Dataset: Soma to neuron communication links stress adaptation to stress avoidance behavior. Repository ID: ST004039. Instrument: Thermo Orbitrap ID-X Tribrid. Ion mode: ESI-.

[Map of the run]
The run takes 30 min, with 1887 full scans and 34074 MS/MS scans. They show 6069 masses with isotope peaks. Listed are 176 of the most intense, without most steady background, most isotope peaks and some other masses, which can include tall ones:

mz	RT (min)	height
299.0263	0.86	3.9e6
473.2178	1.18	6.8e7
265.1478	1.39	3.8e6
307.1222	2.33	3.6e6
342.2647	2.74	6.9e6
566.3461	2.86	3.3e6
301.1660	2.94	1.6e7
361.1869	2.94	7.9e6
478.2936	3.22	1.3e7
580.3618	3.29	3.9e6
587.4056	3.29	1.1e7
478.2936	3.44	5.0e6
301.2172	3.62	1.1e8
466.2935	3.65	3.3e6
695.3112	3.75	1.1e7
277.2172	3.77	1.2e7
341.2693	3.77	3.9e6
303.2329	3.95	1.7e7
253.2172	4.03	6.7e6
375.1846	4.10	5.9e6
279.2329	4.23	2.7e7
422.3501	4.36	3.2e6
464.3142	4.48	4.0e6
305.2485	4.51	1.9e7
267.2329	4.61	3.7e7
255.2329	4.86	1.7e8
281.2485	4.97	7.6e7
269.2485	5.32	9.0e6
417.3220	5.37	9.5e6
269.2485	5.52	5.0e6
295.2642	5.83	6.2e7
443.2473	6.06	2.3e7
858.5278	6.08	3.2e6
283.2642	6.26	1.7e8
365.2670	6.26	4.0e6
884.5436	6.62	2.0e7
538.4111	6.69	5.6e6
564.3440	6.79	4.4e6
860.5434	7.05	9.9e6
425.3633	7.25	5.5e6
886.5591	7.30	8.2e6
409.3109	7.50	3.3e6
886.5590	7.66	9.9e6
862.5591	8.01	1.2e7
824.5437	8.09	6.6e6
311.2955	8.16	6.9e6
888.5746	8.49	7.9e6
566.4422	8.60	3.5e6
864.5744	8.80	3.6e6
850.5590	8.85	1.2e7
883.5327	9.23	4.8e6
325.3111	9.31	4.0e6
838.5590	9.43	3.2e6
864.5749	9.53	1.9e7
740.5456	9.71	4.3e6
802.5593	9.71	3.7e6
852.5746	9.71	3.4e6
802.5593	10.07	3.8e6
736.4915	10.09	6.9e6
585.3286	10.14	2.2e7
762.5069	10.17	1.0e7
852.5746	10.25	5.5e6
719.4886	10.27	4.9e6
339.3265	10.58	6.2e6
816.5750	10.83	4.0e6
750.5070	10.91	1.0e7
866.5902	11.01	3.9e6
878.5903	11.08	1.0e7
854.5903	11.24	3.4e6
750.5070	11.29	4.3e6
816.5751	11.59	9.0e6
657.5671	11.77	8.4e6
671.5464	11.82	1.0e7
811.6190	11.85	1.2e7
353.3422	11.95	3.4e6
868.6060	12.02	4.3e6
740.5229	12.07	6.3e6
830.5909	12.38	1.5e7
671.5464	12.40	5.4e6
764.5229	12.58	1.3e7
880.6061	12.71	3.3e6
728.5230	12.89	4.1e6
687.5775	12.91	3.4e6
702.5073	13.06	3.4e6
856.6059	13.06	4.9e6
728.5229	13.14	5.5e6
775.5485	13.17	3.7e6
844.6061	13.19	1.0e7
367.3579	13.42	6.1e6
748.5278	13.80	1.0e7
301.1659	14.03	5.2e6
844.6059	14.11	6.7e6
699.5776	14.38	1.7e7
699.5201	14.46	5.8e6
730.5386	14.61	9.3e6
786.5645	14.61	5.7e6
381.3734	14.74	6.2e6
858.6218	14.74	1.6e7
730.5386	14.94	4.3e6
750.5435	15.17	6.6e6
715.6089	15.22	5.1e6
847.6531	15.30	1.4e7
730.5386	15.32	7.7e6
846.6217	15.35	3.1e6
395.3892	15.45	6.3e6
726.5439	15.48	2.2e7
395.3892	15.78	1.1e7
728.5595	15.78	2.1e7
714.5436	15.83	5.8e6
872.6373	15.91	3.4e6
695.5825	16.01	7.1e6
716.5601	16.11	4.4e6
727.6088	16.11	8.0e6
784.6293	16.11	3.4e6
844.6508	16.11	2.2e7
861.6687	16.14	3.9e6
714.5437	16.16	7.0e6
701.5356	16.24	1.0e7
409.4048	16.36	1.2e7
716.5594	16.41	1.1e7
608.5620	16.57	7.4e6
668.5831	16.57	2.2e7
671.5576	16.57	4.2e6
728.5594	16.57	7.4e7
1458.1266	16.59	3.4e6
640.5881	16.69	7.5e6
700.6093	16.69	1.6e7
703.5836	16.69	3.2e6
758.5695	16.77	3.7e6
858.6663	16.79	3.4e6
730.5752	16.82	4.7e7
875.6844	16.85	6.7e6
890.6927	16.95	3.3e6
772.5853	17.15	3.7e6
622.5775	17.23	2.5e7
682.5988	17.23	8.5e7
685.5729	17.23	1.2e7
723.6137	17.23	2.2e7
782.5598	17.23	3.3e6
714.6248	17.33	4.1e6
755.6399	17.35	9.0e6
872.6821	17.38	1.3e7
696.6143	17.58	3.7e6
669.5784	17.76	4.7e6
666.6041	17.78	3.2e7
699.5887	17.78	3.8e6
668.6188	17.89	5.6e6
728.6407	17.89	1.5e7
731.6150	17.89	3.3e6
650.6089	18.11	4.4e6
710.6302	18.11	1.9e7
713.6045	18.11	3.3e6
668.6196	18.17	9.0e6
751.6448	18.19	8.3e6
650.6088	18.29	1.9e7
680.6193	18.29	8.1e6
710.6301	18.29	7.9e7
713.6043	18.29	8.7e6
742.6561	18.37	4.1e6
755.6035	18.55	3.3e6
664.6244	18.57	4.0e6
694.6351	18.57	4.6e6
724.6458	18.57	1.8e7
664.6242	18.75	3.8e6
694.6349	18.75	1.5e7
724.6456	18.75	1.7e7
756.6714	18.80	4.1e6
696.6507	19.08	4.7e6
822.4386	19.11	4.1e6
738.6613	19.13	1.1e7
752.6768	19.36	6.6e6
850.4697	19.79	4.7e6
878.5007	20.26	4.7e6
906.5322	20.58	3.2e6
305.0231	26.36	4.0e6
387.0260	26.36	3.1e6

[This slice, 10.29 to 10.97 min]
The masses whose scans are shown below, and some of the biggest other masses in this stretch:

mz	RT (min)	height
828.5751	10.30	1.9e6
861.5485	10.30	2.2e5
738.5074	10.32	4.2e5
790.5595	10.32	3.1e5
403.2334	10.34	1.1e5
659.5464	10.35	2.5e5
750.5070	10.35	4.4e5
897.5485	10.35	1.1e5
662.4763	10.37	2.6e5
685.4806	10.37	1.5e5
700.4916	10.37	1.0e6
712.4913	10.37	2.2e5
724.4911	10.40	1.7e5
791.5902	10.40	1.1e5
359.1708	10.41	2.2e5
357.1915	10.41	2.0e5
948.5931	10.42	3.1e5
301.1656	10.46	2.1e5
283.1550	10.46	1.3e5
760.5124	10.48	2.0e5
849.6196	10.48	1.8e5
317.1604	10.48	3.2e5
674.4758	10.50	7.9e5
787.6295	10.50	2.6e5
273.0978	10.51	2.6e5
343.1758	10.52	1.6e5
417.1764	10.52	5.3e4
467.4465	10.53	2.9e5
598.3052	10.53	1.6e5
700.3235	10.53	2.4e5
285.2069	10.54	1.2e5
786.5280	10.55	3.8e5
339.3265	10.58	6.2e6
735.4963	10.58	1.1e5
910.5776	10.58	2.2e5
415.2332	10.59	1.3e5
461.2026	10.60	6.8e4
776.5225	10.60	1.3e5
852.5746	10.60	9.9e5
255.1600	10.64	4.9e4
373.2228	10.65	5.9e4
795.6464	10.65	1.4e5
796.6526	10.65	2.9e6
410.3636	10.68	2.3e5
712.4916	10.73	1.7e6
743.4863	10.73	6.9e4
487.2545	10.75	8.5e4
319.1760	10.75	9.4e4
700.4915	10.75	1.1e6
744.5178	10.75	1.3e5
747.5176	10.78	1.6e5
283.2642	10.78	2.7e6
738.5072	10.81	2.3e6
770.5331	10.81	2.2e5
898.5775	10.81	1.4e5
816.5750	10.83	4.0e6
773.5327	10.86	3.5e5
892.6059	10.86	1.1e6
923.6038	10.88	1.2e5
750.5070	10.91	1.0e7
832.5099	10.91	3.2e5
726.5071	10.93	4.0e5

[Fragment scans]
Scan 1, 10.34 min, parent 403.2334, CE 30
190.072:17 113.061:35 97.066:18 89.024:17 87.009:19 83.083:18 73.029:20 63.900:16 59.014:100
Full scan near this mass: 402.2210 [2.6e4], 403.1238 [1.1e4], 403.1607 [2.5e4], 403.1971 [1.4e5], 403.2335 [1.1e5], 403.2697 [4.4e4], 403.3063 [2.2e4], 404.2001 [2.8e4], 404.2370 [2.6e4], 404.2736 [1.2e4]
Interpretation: Composition C20H35O8-; not identified further. Estimated probability 0.97.
Fragment ions:
- 59.014 C2H3O2-
- 73.029 C3H5O2-
- 87.009 C3H3O3-
- 89.024 C3H5O3-
- 97.066 C6H9O-
- 113.061 C6H9O2-

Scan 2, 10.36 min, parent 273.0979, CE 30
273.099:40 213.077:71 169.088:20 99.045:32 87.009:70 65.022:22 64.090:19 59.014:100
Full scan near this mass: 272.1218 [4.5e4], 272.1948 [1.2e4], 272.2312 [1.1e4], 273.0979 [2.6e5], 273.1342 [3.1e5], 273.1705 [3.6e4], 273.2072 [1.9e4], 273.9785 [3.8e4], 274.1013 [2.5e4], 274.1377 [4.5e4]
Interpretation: Composition C12H17O7-; not identified further. Estimated probability 0.99.
Fragment ions:
- 59.014 C2H3O2-
- 87.009 C3H3O3- (C9H14O4 lost)
- 99.045 C5H7O2- (C7H10O5 lost)
- 169.088 C9H13O3- (C3H4O4 lost)
- 213.077 C10H13O5- (C2H4O2 lost)
- 273.099 precursor

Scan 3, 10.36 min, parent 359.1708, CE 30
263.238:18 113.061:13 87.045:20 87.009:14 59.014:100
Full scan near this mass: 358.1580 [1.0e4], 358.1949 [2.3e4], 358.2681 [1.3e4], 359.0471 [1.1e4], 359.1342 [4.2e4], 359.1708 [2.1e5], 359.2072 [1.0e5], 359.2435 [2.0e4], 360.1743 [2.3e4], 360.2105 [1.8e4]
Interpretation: Tentative composition C17H27O8-. Estimated probability 0.55.
Fragment ions:
- 59.014 C2H3O2-
- 87.009 C3H3O3-
- 87.045 C4H7O2-
- 113.061 C6H9O2-

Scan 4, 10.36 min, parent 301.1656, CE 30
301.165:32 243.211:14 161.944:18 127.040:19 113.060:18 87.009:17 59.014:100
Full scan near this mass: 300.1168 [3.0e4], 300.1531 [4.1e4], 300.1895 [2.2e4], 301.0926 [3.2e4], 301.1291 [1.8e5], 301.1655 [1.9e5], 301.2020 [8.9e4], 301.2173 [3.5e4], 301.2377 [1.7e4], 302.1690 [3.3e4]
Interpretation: Composition C15H25O6-; not identified further. Estimated probability 0.94.
Fragment ions:
- 59.014 C2H3O2-
- 87.009 C3H3O3-
- 113.060 C6H9O2- (C9H16O4 lost)
- 127.040 C6H7O3- (C9H18O3 lost)
- 301.165 precursor

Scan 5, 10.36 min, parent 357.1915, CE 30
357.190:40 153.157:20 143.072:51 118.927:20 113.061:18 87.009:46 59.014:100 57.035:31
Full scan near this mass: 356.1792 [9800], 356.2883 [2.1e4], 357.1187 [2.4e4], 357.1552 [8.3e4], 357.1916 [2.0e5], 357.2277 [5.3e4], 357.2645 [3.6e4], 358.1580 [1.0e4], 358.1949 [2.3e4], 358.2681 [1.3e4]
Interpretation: Composition C18H29O7-; not identified further. Estimated probability 0.99.
Fragment ions:
- 57.035 C3H5O-
- 59.014 C2H3O2-
- 87.009 C3H3O3-
- 113.061 C6H9O2-
- 143.072 C7H11O3-
- 357.190 precursor

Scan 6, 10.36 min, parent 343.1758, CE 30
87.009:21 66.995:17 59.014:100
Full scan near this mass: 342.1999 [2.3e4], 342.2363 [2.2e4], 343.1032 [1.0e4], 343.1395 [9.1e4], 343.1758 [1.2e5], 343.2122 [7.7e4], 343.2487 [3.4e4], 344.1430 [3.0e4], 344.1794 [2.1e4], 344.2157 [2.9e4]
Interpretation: Composition C17H27O7-; not identified further. Estimated probability 0.99.
Fragment ions:
- 59.014 C2H3O2-
- 87.009 C3H3O3-

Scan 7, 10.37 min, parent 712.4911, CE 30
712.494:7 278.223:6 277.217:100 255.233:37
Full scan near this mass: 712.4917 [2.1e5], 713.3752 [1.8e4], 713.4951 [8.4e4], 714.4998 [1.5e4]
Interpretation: Likely formula C39H72NO8P ([M-H]-, ion C39H71NO8P-). Estimated probability 0.99. Class: Glycerophospholipids.
Fragment ions:
- 255.233 C16H31O2-
- 277.217 C18H29O2-
- 712.494 precursor

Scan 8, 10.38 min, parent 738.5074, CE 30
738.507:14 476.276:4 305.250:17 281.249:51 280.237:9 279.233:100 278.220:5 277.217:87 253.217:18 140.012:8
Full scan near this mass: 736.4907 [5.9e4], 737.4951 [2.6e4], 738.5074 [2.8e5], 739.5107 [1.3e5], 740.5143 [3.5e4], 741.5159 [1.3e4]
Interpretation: phosphatidylethanolamine; PE 36:4; C41H74NO8P; [M-H]-.
Fragment ions:
- 140.012 C2H7NO4P-
- 253.217 C16H29O2-
- 277.217 C18H29O2-
- 279.233 C18H31O2-
- 281.249 C18H33O2-
- 738.507 precursor

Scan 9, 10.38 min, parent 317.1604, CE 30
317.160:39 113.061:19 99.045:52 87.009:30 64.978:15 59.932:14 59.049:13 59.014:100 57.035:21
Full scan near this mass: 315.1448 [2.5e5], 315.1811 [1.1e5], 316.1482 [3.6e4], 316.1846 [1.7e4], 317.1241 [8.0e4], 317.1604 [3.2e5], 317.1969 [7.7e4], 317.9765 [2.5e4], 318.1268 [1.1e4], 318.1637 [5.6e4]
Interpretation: Composition C15H25O7-; not identified further. Estimated probability 0.92.
Fragment ions:
- 57.035 C3H5O-
- 59.014 C2H3O2-
- 59.049 C3H7O-
- 87.009 C3H3O3-
- 99.045 C5H7O2-
- 113.061 C6H9O2-
- 317.160 precursor

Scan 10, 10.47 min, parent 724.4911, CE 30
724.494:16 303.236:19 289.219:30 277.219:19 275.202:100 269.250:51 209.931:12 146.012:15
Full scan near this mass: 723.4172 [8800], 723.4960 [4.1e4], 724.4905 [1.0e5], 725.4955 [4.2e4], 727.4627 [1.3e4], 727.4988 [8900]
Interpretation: Likely formula C40H72NO8P ([M-H]-, ion C40H71NO8P-).

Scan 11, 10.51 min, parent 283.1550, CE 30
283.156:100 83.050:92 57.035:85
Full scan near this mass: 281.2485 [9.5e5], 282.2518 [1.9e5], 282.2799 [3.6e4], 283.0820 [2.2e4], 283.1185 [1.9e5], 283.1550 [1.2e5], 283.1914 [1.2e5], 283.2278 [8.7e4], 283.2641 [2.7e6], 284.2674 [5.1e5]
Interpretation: Composition C15H23O5-; not identified further. A better scan would help confirm this. Estimated probability 0.98. The spectrum may be mixed.
Fragment ions:
- 57.035 C3H5O-
- 83.050 C5H7O-
- 283.156 precursor

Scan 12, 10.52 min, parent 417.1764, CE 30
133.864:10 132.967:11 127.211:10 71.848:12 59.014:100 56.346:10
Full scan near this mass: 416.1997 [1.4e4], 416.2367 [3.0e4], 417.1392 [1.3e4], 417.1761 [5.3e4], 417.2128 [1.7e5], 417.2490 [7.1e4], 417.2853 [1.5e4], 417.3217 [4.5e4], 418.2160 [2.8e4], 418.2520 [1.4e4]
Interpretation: Composition C19H29O10-; not identified further. A better scan would help confirm this. Estimated probability 0.94. The spectrum may be mixed.
Fragment ions:
- 59.014 C2H3O2-

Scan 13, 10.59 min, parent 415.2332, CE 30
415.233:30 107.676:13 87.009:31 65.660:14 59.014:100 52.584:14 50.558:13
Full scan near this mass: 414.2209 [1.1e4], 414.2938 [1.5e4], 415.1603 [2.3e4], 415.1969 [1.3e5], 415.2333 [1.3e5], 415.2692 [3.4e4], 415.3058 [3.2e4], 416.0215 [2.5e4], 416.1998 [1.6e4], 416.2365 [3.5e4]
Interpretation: Composition C21H35O8-; not identified further. Estimated probability 0.99. The spectrum may be mixed.
Fragment ions:
- 59.014 C2H3O2-
- 87.009 C3H3O3-
- 415.233 precursor

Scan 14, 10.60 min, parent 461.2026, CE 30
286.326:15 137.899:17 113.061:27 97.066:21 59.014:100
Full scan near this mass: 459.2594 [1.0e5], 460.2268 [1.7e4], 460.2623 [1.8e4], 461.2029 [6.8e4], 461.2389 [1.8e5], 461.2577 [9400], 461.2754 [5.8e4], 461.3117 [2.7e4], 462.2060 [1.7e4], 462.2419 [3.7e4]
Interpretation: Tentative composition C21H33O11-. Estimated probability 0.82. The spectrum may be mixed.
Fragment ions:
- 59.014 C2H3O2-
- 97.066 C6H9O-
- 113.061 C6H9O2-

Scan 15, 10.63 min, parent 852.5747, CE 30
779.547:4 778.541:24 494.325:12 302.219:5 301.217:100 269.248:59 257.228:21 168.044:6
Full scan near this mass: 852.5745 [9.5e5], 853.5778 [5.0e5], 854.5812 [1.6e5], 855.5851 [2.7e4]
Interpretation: Fragments are those of a phosphatidylcholine. Mass fits PC 17:0_20:5, C45H80NO8P, as [M+CH3COO]-.
Fragment ions:
- 168.044 C4H11NO4P-
- 257.228 C19H29-
- 269.248 C17H33O2-
- 301.217 C20H29O2-
- 494.325 C24H49NO7P-
- 778.541 C44H77NO8P- (C3H6O2 lost)

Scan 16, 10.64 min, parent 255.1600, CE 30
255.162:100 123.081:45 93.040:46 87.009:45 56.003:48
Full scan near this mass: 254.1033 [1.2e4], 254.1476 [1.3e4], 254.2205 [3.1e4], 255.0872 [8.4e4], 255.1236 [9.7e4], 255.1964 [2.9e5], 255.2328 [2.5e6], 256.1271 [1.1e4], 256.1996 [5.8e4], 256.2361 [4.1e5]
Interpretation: Tentative composition C14H23O4-. The spectrum may be mixed.

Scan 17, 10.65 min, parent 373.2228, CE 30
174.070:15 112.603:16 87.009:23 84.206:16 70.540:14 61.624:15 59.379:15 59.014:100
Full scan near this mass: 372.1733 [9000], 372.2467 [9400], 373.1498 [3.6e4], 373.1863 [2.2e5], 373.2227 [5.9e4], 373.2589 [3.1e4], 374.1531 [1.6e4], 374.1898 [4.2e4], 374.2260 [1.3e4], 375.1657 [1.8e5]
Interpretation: Tentative composition C19H33O7-. Estimated probability 0.85. The spectrum may be mixed.
Fragment ions:
- 59.014 C2H3O2-
- 87.009 C3H3O3-

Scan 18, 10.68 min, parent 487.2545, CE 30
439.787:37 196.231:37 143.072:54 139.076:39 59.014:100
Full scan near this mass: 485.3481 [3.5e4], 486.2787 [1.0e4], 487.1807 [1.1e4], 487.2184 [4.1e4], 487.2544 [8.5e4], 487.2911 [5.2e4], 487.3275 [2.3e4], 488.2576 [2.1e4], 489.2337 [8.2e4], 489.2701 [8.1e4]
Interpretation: Tentative composition C24H39O10-. Estimated probability 0.52. The spectrum may be mixed.
Fragment ions:
- 59.014 C2H3O2-
- 139.076 C8H11O2-
- 143.072 C7H11O3-

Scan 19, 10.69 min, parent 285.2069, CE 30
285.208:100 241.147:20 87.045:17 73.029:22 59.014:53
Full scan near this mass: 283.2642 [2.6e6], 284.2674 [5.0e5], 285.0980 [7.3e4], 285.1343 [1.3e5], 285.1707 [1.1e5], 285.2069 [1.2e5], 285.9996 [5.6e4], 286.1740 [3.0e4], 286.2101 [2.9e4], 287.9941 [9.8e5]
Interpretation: Likely formula C16H30O4 ([M-H]-, ion C16H29O4-). Estimated probability 0.72. The spectrum may be mixed.
Fragment ions:
- 59.014 C2H3O2-
- 73.029 C3H5O2-
- 87.045 C4H7O2- (C12H22O2 lost)
- 285.208 precursor

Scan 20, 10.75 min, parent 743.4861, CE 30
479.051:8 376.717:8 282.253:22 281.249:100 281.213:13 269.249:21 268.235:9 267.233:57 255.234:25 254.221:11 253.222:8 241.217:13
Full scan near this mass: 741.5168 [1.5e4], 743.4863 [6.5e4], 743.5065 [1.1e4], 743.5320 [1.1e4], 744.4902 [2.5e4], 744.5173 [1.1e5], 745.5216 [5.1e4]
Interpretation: Tentative composition C40H72O10P-.
Fragment ions:
- 241.217 C15H29O2-
- 255.234 C16H31O2-
- 267.233 C17H31O2-
- 269.249 C17H33O2-
- 281.213 C17H29O3-
- 281.249 C18H33O2-

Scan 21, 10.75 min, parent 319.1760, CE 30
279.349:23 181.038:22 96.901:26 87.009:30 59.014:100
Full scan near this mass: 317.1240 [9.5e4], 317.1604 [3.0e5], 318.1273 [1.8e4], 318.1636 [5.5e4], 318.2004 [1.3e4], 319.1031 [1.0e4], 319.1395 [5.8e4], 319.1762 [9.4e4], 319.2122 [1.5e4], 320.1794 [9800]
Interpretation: Tentative composition C15H27O7-. Estimated probability 0.85.
Fragment ions:
- 59.014 C2H3O2-
- 87.009 C3H3O3-

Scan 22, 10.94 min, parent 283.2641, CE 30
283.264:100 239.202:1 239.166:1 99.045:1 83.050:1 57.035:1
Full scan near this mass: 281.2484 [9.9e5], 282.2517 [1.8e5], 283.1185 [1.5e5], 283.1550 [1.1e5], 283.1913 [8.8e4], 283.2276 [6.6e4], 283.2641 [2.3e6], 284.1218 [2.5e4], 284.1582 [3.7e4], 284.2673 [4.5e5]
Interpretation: Likely formula C18H36O2 ([M-H]-, ion C18H35O2-). Estimated probability 0.96. Class: Fatty Acyls.
Fragment ions:
- 57.035 C3H5O-
- 83.050 C5H7O-
- 99.045 C5H7O2- (C13H28 lost)
- 239.202 C15H27O2- (C3H8 lost)
- 283.264 precursor

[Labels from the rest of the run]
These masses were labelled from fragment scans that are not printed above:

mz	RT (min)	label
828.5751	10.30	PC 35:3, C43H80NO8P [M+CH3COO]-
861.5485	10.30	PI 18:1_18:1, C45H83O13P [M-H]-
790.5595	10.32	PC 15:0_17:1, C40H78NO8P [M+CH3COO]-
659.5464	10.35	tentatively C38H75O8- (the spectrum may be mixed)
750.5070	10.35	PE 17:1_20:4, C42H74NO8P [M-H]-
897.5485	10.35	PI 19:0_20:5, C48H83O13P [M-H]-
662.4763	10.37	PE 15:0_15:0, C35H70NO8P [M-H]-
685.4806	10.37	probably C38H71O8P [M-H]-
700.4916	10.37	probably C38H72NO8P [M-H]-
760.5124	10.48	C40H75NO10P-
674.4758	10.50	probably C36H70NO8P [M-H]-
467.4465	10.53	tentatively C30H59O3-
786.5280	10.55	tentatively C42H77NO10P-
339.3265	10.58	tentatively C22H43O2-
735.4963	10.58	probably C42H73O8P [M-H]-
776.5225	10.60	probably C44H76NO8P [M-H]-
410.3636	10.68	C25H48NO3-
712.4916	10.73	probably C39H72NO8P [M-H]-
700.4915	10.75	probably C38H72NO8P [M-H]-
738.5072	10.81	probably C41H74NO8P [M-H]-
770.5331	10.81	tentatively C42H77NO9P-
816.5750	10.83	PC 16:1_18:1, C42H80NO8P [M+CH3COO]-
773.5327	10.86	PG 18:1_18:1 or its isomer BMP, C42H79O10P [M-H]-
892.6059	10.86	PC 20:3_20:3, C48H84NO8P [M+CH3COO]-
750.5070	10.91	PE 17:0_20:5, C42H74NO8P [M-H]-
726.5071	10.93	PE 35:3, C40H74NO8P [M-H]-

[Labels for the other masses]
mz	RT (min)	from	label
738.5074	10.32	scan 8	PE 36:4, C41H74NO8P [M-H]-
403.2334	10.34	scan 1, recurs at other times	C20H35O8- (perhaps background, or a peak's tail)
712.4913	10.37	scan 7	probably C39H72NO8P [M-H]-
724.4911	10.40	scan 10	probably C40H72NO8P [M-H]-
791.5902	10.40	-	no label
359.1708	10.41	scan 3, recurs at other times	tentatively C17H27O8- (perhaps background, or a peak's tail)
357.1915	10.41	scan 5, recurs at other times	C18H29O7- (perhaps background, or a peak's tail)
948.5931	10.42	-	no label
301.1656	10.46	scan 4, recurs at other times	C15H25O6- (perhaps background, or a peak's tail)
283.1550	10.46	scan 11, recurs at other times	probably C15H23O5- (the spectrum may be mixed) (perhaps background, or a peak's tail)
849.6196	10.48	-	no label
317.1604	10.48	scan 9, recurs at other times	C15H25O7- (perhaps background, or a peak's tail)
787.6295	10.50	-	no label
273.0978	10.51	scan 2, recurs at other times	C12H17O7- (perhaps background, or a peak's tail)
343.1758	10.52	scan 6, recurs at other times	C17H27O7- (perhaps background, or a peak's tail)
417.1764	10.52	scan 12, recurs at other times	probably C19H29O10- (the spectrum may be mixed) (perhaps background, or a peak's tail)
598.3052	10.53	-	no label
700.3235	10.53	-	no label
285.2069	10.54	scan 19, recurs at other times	probably C16H30O4 [M-H]- (the spectrum may be mixed) (perhaps background, or a peak's tail)
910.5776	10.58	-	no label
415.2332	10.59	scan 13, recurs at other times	C21H35O8- (the spectrum may be mixed) (perhaps background, or a peak's tail)
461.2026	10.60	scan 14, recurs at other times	tentatively C21H33O11- (the spectrum may be mixed) (perhaps background, or a peak's tail)
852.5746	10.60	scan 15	PC 17:0_20:5, C45H80NO8P [M+CH3COO]-
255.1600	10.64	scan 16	tentatively C14H23O4- (the spectrum may be mixed)
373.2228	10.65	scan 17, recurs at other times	tentatively C19H33O7- (the spectrum may be mixed) (perhaps background, or a peak's tail)
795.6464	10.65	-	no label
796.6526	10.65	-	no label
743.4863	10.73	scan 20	tentatively C40H72O10P-
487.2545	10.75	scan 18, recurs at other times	tentatively C24H39O10- (the spectrum may be mixed) (perhaps background, or a peak's tail)
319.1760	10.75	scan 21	tentatively C15H27O7-
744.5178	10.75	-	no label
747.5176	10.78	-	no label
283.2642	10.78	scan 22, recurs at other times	probably C18H36O2 [M-H]- (perhaps background, or a peak's tail)
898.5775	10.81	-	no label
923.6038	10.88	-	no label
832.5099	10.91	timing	probably [M-H+CH3COONa]- of the molecule that gives 750.5070 (PE 17:0_20:5)

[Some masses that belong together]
- At 10.91 min, 2 masses probably come from one molecule, PE 17:0_20:5 (C42H74NO8P): 750.5070 [M-H]- and 832.5099 [M-H+CH3COONa]-.